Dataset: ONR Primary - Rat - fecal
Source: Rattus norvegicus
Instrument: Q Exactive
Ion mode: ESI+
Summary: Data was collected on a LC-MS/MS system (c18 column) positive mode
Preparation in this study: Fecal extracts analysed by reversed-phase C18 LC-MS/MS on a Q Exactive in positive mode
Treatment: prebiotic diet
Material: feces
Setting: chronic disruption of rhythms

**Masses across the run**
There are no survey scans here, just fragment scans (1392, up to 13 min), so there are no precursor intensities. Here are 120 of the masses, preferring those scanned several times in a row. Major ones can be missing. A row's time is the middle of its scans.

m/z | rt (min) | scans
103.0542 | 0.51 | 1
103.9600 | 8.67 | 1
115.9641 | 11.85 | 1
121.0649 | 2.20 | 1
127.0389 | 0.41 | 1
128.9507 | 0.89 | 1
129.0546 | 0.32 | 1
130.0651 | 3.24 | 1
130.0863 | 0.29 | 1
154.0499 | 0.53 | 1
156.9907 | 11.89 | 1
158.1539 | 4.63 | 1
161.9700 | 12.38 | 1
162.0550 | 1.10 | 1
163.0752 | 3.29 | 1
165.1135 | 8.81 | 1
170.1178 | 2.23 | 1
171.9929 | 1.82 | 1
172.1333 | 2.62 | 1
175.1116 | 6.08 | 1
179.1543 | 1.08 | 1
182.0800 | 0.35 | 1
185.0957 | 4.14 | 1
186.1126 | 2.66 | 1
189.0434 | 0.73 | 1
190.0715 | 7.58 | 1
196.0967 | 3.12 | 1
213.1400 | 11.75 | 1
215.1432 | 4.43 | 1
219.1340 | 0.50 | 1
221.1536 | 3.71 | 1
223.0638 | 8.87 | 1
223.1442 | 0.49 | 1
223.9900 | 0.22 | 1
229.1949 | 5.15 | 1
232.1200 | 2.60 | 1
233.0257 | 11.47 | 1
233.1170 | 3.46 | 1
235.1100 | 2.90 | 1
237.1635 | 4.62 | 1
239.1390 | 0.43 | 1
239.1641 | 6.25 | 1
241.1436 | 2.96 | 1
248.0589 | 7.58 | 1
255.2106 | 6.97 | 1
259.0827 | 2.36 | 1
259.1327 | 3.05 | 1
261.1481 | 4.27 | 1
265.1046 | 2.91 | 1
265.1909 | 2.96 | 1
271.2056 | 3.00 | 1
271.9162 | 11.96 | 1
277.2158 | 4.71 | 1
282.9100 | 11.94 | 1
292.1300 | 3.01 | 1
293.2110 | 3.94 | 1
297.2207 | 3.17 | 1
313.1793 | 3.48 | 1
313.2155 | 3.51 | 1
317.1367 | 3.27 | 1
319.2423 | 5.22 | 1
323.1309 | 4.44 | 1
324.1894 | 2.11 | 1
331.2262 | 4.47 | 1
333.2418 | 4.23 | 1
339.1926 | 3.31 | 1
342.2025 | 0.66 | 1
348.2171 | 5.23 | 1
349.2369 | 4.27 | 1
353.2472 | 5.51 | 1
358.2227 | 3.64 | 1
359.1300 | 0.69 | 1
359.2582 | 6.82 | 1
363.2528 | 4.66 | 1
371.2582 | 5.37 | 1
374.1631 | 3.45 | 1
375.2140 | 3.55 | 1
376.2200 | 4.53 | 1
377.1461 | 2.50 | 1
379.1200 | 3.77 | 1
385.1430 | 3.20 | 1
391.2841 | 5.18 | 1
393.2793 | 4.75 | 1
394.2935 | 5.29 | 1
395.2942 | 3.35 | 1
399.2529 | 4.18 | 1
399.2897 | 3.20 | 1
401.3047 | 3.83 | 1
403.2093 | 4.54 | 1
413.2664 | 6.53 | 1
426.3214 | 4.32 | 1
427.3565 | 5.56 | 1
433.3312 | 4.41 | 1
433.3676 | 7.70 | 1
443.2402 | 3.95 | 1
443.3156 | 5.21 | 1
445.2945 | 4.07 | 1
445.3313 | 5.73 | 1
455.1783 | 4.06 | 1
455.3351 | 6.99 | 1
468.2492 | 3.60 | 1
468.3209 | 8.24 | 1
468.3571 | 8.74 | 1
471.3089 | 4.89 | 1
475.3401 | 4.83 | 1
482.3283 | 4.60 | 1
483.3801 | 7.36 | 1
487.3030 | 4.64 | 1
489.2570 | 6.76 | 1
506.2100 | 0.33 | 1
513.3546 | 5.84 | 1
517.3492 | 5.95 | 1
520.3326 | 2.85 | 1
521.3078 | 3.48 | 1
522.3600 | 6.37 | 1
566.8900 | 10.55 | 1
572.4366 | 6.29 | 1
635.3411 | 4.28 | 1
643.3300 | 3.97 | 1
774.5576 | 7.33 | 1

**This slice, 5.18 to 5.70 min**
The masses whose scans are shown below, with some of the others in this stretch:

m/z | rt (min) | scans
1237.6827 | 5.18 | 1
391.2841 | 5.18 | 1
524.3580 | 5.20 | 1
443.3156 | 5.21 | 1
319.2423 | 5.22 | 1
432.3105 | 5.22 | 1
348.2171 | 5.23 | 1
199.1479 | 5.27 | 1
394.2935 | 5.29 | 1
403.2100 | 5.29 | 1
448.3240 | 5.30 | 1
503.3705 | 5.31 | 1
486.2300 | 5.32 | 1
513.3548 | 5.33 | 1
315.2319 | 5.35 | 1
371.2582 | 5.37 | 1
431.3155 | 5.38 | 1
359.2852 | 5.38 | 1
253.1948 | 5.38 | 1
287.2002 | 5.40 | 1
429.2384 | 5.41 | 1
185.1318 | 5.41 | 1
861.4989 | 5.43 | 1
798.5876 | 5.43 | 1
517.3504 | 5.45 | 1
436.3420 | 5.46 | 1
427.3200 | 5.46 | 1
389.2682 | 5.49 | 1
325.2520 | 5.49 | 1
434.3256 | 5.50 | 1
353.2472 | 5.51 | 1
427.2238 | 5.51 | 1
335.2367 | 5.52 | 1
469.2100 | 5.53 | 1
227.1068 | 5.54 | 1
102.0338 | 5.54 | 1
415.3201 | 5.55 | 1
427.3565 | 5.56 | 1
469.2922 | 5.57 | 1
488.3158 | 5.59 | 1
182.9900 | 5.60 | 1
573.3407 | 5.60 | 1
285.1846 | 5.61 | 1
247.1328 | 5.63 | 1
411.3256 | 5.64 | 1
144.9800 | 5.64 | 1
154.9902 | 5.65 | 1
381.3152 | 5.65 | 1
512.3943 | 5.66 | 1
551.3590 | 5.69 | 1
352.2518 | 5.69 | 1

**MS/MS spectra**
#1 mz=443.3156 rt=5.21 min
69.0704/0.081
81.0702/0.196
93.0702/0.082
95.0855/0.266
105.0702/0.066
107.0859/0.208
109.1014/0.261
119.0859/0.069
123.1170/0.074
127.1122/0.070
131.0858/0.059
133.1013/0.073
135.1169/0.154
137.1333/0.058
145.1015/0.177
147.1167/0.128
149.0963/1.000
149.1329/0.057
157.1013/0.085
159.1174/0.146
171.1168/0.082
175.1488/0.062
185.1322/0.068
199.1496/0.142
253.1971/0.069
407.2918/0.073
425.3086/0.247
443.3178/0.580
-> Best ion formula, uncertain: C28H43O4+. Confidence 0.50.
Annotated peaks:
  69.0704: C5H9+
  81.0702: C6H9+
  93.0702: C7H9+
  95.0855: C7H11+
  105.0702: C8H9+
  107.0859: C8H11+
  109.1014: C8H13+
  119.0859: C9H11+
  123.1170: C9H15+
  127.1122: C8H15O+
  131.0858: C10H11+
  133.1013: C10H13+
  135.1169: C10H15+
  137.1333: C10H17+
  145.1015: C11H13+
  147.1167: C11H15+
  149.0963: C10H13O+
  149.1329: C11H17+
  157.1013: C12H13+
  159.1174: C12H15+
  171.1168: C13H15+
  175.1488: C13H19+
  185.1322: C14H17+
  443.3178: C28H43O4+ precursor

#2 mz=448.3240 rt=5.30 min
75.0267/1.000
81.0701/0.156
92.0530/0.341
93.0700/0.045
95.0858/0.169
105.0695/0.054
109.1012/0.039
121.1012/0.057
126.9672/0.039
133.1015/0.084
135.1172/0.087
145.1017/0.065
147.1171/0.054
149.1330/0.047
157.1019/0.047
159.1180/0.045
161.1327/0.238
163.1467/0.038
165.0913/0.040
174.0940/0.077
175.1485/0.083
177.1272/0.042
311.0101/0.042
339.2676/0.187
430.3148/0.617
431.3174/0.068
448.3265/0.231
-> Best ion formula, uncertain: C27H46NO2S+. Confidence 0.84.
Annotated peaks:
  75.0267: C3H7S+
  81.0701: C6H9+
  92.0530: C3H10NS+
  93.0700: C7H9+
  95.0858: C7H11+
  105.0695: C8H9+
  121.1012: C9H13+
  133.1015: C10H13+
  135.1172: C10H15+
  145.1017: C11H13+
  147.1171: C11H15+
  149.1330: C11H17+
  157.1019: C12H13+
  159.1180: C12H15+
  161.1327: C12H17+
  174.0940: C8H16NOS+
  175.1485: C13H19+
  177.1272: C12H17O+
  339.2676: C24H35O+
  430.3148: C27H44NOS+ (loss of H2O)
  448.3265: C27H46NO2S+ precursor

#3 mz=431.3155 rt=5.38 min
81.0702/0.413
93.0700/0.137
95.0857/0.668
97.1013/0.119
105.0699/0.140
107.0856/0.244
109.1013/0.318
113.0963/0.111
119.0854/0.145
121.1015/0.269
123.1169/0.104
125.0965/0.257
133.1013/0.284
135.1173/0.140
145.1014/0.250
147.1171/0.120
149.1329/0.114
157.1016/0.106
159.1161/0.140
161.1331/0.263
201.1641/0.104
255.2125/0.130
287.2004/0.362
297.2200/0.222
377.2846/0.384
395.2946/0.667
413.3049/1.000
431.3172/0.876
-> Level 3: related to the [M+H-H2O]+ ion of Deoxycholic acid, CC(CCC(=O)O)C1CCC2C3CCC4CC(O)CCC4(C)C3CC(O)C12C, with +C3H4O (+56.0262 Da). That gives C27H43O4+. The scaffold is a hypothesis.
Annotated peaks:
  81.0702: C6H9+
  93.0700: C7H9+
  95.0857: C7H11+
  105.0699: C8H9+
  107.0856: C8H11+
  109.1013: C8H13+
  119.0854: C9H11+
  121.1015: C9H13+
  123.1169: C9H15+
  125.0965: C8H13O+
  133.1013: C10H13+
  135.1173: C10H15+
  145.1014: C11H13+
  147.1171: C11H15+
  149.1329: C11H17+
  157.1016: C12H13+
  159.1161: C12H15+
  161.1331: C12H17+
  201.1641: C15H21+
  377.2846: C27H37O+ (loss of 3 H2O)
  395.2946: C27H39O2+ (loss of 2 H2O)
  413.3049: C27H41O3+ (loss of H2O)
  431.3172: C27H43O4+ precursor

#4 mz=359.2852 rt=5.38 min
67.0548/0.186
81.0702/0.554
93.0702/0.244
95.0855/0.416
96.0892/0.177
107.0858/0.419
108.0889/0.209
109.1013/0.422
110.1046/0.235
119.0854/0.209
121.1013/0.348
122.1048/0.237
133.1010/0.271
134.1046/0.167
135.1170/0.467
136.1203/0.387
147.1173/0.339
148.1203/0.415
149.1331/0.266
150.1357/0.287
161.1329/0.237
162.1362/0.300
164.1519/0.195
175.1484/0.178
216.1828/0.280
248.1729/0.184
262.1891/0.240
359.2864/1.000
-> Small ions: 149.1331 C11H17+, 147.1173 C11H15+, 135.1170 C10H15+, 133.1010 C10H13+, 121.1013 C9H13+, 119.0854 C9H11+, 109.1013 C8H13+, 107.0858 C8H11+, 95.0855 C7H11+, 93.0702 C7H9+, 81.0702 C6H9+, 67.0548 C5H7+. No formula scored well. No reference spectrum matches.

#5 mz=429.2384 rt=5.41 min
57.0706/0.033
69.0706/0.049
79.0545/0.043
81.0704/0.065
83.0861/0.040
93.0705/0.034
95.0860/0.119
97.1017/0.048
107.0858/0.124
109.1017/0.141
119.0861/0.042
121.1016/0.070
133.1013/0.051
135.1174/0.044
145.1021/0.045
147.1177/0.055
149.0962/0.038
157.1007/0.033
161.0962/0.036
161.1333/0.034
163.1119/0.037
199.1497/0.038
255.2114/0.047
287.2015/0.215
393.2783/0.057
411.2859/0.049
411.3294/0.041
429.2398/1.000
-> Small ions: 163.1119 C11H15O+, 161.1333 C12H17+, 149.0962 C10H13O+, 135.1174 C10H15+, 133.1013 C10H13+, 121.1016 C9H13+, 119.0861 C9H11+, 109.1017 C8H13+, 107.0858 C8H11+, 97.1017 C7H13+, 95.0860 C7H11+, 93.0705 C7H9+, 83.0861 C6H11+, 81.0704 C6H9+, 79.0545 C6H7+, 69.0706 C5H9+. No formula scored well. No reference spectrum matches. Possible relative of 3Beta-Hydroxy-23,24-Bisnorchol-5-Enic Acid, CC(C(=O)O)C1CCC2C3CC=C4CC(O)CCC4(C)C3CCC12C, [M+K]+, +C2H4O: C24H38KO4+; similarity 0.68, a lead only.

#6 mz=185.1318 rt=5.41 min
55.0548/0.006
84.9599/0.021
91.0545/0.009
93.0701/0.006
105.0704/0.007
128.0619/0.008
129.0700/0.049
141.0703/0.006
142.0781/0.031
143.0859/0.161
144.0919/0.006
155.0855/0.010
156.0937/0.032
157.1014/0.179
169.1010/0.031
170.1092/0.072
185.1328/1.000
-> Ion formula C14H17+; adduct and structure open. Confidence 1.00.
Annotated peaks:
  91.0545: C7H7+ (loss of C7H10)
  105.0704: C8H9+ (loss of C6H8)
  129.0700: C10H9+ (loss of C4H8)
  142.0781: C11H10+•
  143.0859: C11H11+ (loss of C3H6)
  155.0855: C12H11+ (loss of C2H6)
  156.0937: C12H12+•
  157.1014: C12H13+ (loss of C2H4)
  169.1010: C13H13+ (loss of CH4)
  170.1092: C13H14+•
  185.1328: C14H17+ precursor

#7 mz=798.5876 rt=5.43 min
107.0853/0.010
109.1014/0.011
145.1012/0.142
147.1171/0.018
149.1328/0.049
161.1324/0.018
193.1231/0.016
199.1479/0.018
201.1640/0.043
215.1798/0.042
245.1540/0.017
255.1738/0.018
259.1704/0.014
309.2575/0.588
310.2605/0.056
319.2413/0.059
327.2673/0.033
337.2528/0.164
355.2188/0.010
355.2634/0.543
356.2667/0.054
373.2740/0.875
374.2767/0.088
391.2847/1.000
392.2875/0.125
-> Likely 12-Ketolithocholic acid, CC(CCC(=O)O)C1CCC2C3CCC4CC(O)CCC4(C)C3CC(=O)C12C or a close isomer (C24H38O4, [2M+NH4]+). Confidence 0.77. Class: Steroids and steroid derivatives. Another ion of the same compound would help confirm this.
Annotated peaks:
  145.1012: C11H13+
  149.1328: C11H17+
  201.1640: C15H21+
  215.1798: C16H23+
  309.2575: C23H33+
  319.2413: C24H31+
  337.2528: C24H33O+
  355.2634: C24H35O2+
  373.2740: C24H37O3+
  391.2847: C24H39O4+

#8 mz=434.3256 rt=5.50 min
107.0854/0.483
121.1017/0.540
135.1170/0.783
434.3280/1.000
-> Ion formula C26H44NO4+; adduct and structure open. Confidence 0.97.
Annotated peaks:
  107.0854: C8H11+
  121.1017: C9H13+
  135.1170: C10H15+
  434.3280: C26H44NO4+ precursor

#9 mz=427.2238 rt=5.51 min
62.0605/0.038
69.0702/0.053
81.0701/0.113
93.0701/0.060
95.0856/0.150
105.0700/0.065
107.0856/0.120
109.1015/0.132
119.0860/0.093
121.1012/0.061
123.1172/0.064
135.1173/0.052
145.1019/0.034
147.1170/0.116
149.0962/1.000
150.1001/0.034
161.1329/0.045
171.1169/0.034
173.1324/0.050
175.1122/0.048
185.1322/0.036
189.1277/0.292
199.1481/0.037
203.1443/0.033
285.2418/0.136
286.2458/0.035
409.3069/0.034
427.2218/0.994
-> Ranked ion formulas (unconfirmed): C22H36O6P+, score 0.78. The first would be C22H35O6P as [M+H]+. Under C22H36O6P+: fragment formulas: 285.2418 C17H33O3+, 189.1277 C13H17O+, 175.1122 C12H15O+, 173.1324 C13H17+, 161.1329 C12H17+, 149.0962 C10H13O+, 147.1170 C11H15+, 135.1173 C10H15+, 123.1172 C9H15+, 121.1012 C9H13+, 119.0860 C9H11+, 109.1015 C8H13+, 107.0856 C8H11+, 105.0700 C8H9+, 95.0856 C7H11+, 93.0701 C7H9+, 81.0701 C6H9+, 69.0702 C5H9+. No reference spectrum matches. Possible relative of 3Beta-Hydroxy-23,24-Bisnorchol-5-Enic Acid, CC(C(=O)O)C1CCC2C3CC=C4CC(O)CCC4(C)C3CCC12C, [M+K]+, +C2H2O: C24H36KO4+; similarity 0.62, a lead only.

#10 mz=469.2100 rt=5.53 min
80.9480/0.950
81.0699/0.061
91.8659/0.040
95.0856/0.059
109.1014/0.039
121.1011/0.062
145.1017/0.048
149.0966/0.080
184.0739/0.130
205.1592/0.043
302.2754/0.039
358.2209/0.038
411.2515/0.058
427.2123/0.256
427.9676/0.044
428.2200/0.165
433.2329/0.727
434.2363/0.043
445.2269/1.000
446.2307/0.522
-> Neutral losses: HCl to 433.2329. Small ions: 149.0966 C10H13O+, 121.1011 C9H13+, 95.0856 C7H11+, 81.0699 C6H9+. No formula scored well. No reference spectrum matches.

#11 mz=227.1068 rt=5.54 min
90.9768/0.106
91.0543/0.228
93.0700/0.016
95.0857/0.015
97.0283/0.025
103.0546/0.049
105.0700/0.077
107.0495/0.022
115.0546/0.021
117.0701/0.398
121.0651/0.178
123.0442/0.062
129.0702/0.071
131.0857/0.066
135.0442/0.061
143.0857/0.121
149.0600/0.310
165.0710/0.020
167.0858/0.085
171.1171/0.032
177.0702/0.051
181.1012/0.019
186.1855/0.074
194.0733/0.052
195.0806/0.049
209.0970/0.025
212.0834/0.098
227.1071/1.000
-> Ion formula C15H15O2+; adduct and structure open. Confidence 1.00.
Annotated peaks:
  91.0543: C7H7+
  93.0700: C7H9+
  97.0283: C5H5O2+
  103.0546: C8H7+
  105.0700: C8H9+
  107.0495: C7H7O+
  115.0546: C9H7+
  117.0701: C9H9+
  121.0651: C8H9O+
  123.0442: C7H7O2+
  129.0702: C10H9+ (loss of C5H6O2)
  131.0857: C10H11+ (loss of C5H4O2)
  135.0442: C8H7O2+ (loss of C7H8)
  143.0857: C11H11+ (loss of C4H4O2)
  149.0600: C9H9O2+ (loss of C6H6)
  165.0710: C13H9+ (loss of C2H6O2)
  167.0858: C13H11+ (loss of C2H4O2)
  171.1171: C13H15+ (loss of C2O2)
  177.0702: C14H9+
  181.1012: C14H13+ (loss of CH2O2)
  194.0733: C14H10O+•
  195.0806: C14H11O+ (loss of CH4O)
  209.0970: C15H13O+ (loss of H2O)
  212.0834: C14H12O2+•
  227.1071: C15H15O2+ precursor

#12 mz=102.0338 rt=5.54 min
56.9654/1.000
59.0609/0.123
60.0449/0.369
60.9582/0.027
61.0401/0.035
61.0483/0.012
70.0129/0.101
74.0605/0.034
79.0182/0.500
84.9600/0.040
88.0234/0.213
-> No formula scored well. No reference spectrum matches.

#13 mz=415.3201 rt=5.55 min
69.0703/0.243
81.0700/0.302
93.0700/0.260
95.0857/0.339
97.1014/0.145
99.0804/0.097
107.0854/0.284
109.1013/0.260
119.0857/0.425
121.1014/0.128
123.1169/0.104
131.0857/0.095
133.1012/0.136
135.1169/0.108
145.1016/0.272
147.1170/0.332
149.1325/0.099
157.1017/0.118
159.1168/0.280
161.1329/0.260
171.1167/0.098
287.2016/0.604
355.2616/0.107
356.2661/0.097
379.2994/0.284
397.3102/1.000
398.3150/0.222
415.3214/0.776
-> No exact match. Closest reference: zymosterone, CC(C)=CCCC(C)C1CCC2C3=C(CCC21C)C1(C)CCC(=O)CC1CC3 ([M+H]+ 383.3308), shifted by +31.9898 (+O2). So [M+H]+ of C27H42O3. The formula is firmer than the structure.
Annotated peaks:
  69.0703: C5H9+
  81.0700: C6H9+
  93.0700: C7H9+
  95.0857: C7H11+
  99.0804: C6H11O+
  107.0854: C8H11+
  109.1013: C8H13+
  119.0857: C9H11+
  121.1014: C9H13+
  123.1169: C9H15+
  131.0857: C10H11+
  133.1012: C10H13+
  135.1169: C10H15+
  145.1016: C11H13+
  147.1170: C11H15+
  149.1325: C11H17+
  157.1017: C12H13+
  159.1168: C12H15+
  161.1329: C12H17+
  171.1167: C13H15+
  287.2016: C19H27O2+
  397.3102: C27H41O2+ (loss of H2O)
  415.3214: C27H43O3+ precursor

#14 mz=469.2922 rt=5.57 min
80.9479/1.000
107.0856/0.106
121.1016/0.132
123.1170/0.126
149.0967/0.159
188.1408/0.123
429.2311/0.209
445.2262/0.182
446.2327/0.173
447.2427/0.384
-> Small ions: 149.0967 C10H13O+, 123.1170 C9H15+, 121.1016 C9H13+, 107.0856 C8H11+. No formula scored well. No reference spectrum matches.

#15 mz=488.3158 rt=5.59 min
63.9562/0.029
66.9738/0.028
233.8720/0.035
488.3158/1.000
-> Best ion formula, uncertain: C27H47NNaO3S+. Another ion of the same compound would help confirm this.

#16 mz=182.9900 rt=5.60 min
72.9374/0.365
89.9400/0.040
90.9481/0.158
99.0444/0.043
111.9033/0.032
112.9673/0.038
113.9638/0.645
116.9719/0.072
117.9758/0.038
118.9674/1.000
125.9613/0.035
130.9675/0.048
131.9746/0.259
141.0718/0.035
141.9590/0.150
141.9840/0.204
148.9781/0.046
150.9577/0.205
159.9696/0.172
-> Likely inorganic or metal-containing ion. Confidence 0.80.

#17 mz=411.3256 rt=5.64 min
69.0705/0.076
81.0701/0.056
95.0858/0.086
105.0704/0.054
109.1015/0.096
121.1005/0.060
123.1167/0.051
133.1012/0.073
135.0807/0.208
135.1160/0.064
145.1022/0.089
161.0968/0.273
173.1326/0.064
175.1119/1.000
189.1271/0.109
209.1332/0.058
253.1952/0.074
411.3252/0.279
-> Ion formula C28H43O2+; adduct and structure open. Confidence 0.99. Class: Prenol lipids.
Annotated peaks:
  69.0705: C5H9+
  81.0701: C6H9+
  95.0858: C7H11+
  105.0704: C8H9+
  109.1015: C8H13+
  121.1005: C9H13+
  123.1167: C9H15+
  133.1012: C10H13+
  135.0807: C9H11O+
  145.1022: C11H13+
  161.0968: C11H13O+
  173.1326: C13H17+
  175.1119: C12H15O+
  189.1271: C13H17O+
  209.1332: C16H17+
  253.1952: C19H25+
  411.3252: C28H43O2+ precursor

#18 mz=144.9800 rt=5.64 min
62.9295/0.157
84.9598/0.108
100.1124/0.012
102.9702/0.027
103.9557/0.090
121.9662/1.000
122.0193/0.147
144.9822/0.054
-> Likely inorganic or metal-containing ion. Confidence 0.80.

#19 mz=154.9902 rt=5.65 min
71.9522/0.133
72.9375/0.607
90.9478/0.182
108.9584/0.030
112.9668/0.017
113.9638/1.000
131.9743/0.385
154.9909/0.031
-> Likely inorganic or metal-containing ion. Confidence 0.80.

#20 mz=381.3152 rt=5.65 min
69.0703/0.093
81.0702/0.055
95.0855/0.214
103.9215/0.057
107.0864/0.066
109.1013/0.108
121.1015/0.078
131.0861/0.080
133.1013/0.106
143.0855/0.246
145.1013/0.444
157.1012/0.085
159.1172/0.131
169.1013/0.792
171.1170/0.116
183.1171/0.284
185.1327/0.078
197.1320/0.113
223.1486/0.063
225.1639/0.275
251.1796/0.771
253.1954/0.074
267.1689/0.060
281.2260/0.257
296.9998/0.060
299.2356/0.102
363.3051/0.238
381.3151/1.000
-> Ion formula C27H41O+; adduct and structure open. Confidence 0.99.
Annotated peaks:
  69.0703: C5H9+
  81.0702: C6H9+
  95.0855: C7H11+
  107.0864: C8H11+
  109.1013: C8H13+
  121.1015: C9H13+
  131.0861: C10H11+
  133.1013: C10H13+
  143.0855: C11H11+
  145.1013: C11H13+
  157.1012: C12H13+
  159.1172: C12H15+
  169.1013: C13H13+
  171.1170: C13H15+
  183.1171: C14H15+
  185.1327: C14H17+
  197.1320: C15H17+
  223.1486: C17H19+
  225.1639: C17H21+
  251.1796: C19H23+
  253.1954: C19H25+
  281.2260: C21H29+
  363.3051: C27H39+ (loss of H2O)
  381.3151: C27H41O+ precursor

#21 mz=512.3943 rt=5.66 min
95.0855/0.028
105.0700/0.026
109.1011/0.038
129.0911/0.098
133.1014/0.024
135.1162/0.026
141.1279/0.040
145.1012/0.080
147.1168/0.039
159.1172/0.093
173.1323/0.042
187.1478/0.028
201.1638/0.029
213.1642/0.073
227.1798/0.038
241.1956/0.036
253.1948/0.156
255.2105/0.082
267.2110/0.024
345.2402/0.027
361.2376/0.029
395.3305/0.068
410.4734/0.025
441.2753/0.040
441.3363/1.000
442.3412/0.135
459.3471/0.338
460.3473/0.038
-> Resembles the [M+NH4]+ spectrum of trihydroxycholestanoic acid (CC(CCCC(C)C1CCC2C3C(O)CC4CC(O)CCC4(C)C3CC(O)C12C)C(=O)O, m/z 468.3684); the precursor differs by +C2H4O. So [M+NH4]+ of C29H50O6. The scaffold is a hypothesis.
Annotated peaks:
  95.0855: C7H11+
  105.0700: C8H9+
  109.1011: C8H13+
  133.1014: C10H13+
  135.1162: C10H15+
  141.1279: C9H17O+
  145.1012: C11H13+
  147.1168: C11H15+
  159.1172: C12H15+
  173.1323: C13H17+
  187.1478: C14H19+
  201.1638: C15H21+
  213.1642: C16H21+
  227.1798: C17H23+
  241.1956: C18H25+
  253.1948: C19H25+
  255.2105: C19H27+
  441.3363: C29H45O3+
  459.3471: C29H47O4+ (loss of 2 H2O + NH3)

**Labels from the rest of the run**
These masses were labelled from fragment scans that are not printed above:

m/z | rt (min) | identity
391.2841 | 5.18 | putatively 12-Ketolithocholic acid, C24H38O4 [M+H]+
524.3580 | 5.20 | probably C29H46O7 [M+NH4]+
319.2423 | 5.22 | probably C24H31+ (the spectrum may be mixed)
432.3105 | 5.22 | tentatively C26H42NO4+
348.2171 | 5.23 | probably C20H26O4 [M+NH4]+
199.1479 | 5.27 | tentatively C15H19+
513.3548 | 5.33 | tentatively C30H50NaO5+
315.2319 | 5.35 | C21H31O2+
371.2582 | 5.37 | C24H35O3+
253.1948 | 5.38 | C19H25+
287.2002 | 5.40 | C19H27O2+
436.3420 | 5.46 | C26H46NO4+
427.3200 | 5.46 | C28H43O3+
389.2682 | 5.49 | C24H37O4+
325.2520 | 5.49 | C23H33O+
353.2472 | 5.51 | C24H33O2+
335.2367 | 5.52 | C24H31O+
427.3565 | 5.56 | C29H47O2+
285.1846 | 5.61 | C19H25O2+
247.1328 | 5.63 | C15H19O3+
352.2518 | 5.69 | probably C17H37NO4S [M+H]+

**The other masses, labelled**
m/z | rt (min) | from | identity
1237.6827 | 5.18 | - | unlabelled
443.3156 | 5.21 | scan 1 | tentatively C28H43O4+
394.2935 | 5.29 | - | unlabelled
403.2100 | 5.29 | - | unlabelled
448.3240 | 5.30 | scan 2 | tentatively C27H46NO2S+
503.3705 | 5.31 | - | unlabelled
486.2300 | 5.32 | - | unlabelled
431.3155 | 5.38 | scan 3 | C27H43O4+
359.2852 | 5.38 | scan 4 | unlabelled
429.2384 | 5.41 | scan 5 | unlabelled
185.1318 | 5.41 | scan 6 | C14H17+
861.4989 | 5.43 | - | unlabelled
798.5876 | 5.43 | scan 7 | likely 12-Ketolithocholic acid or an isomer, C24H38O4 [2M+NH4]+
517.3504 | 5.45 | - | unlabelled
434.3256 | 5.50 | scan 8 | C26H44NO4+
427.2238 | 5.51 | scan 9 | unlabelled
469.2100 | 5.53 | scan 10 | unlabelled
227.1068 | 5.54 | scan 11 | C15H15O2+
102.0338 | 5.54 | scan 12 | unlabelled
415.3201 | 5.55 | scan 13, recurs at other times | probably C27H42O3 [M+H]+ (perhaps background, or a peak's tail)
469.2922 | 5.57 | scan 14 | unlabelled
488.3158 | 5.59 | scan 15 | tentatively C27H47NNaO3S+
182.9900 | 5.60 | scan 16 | probably an inorganic or metal-containing ion
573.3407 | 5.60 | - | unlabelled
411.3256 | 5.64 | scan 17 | C28H43O2+
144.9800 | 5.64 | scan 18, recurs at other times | probably an inorganic or metal-containing ion (perhaps background, or a peak's tail)
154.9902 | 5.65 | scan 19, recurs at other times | probably an inorganic or metal-containing ion (perhaps background, or a peak's tail)
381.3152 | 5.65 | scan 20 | C27H41O+
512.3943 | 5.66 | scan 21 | probably C29H50O6 [M+NH4]+
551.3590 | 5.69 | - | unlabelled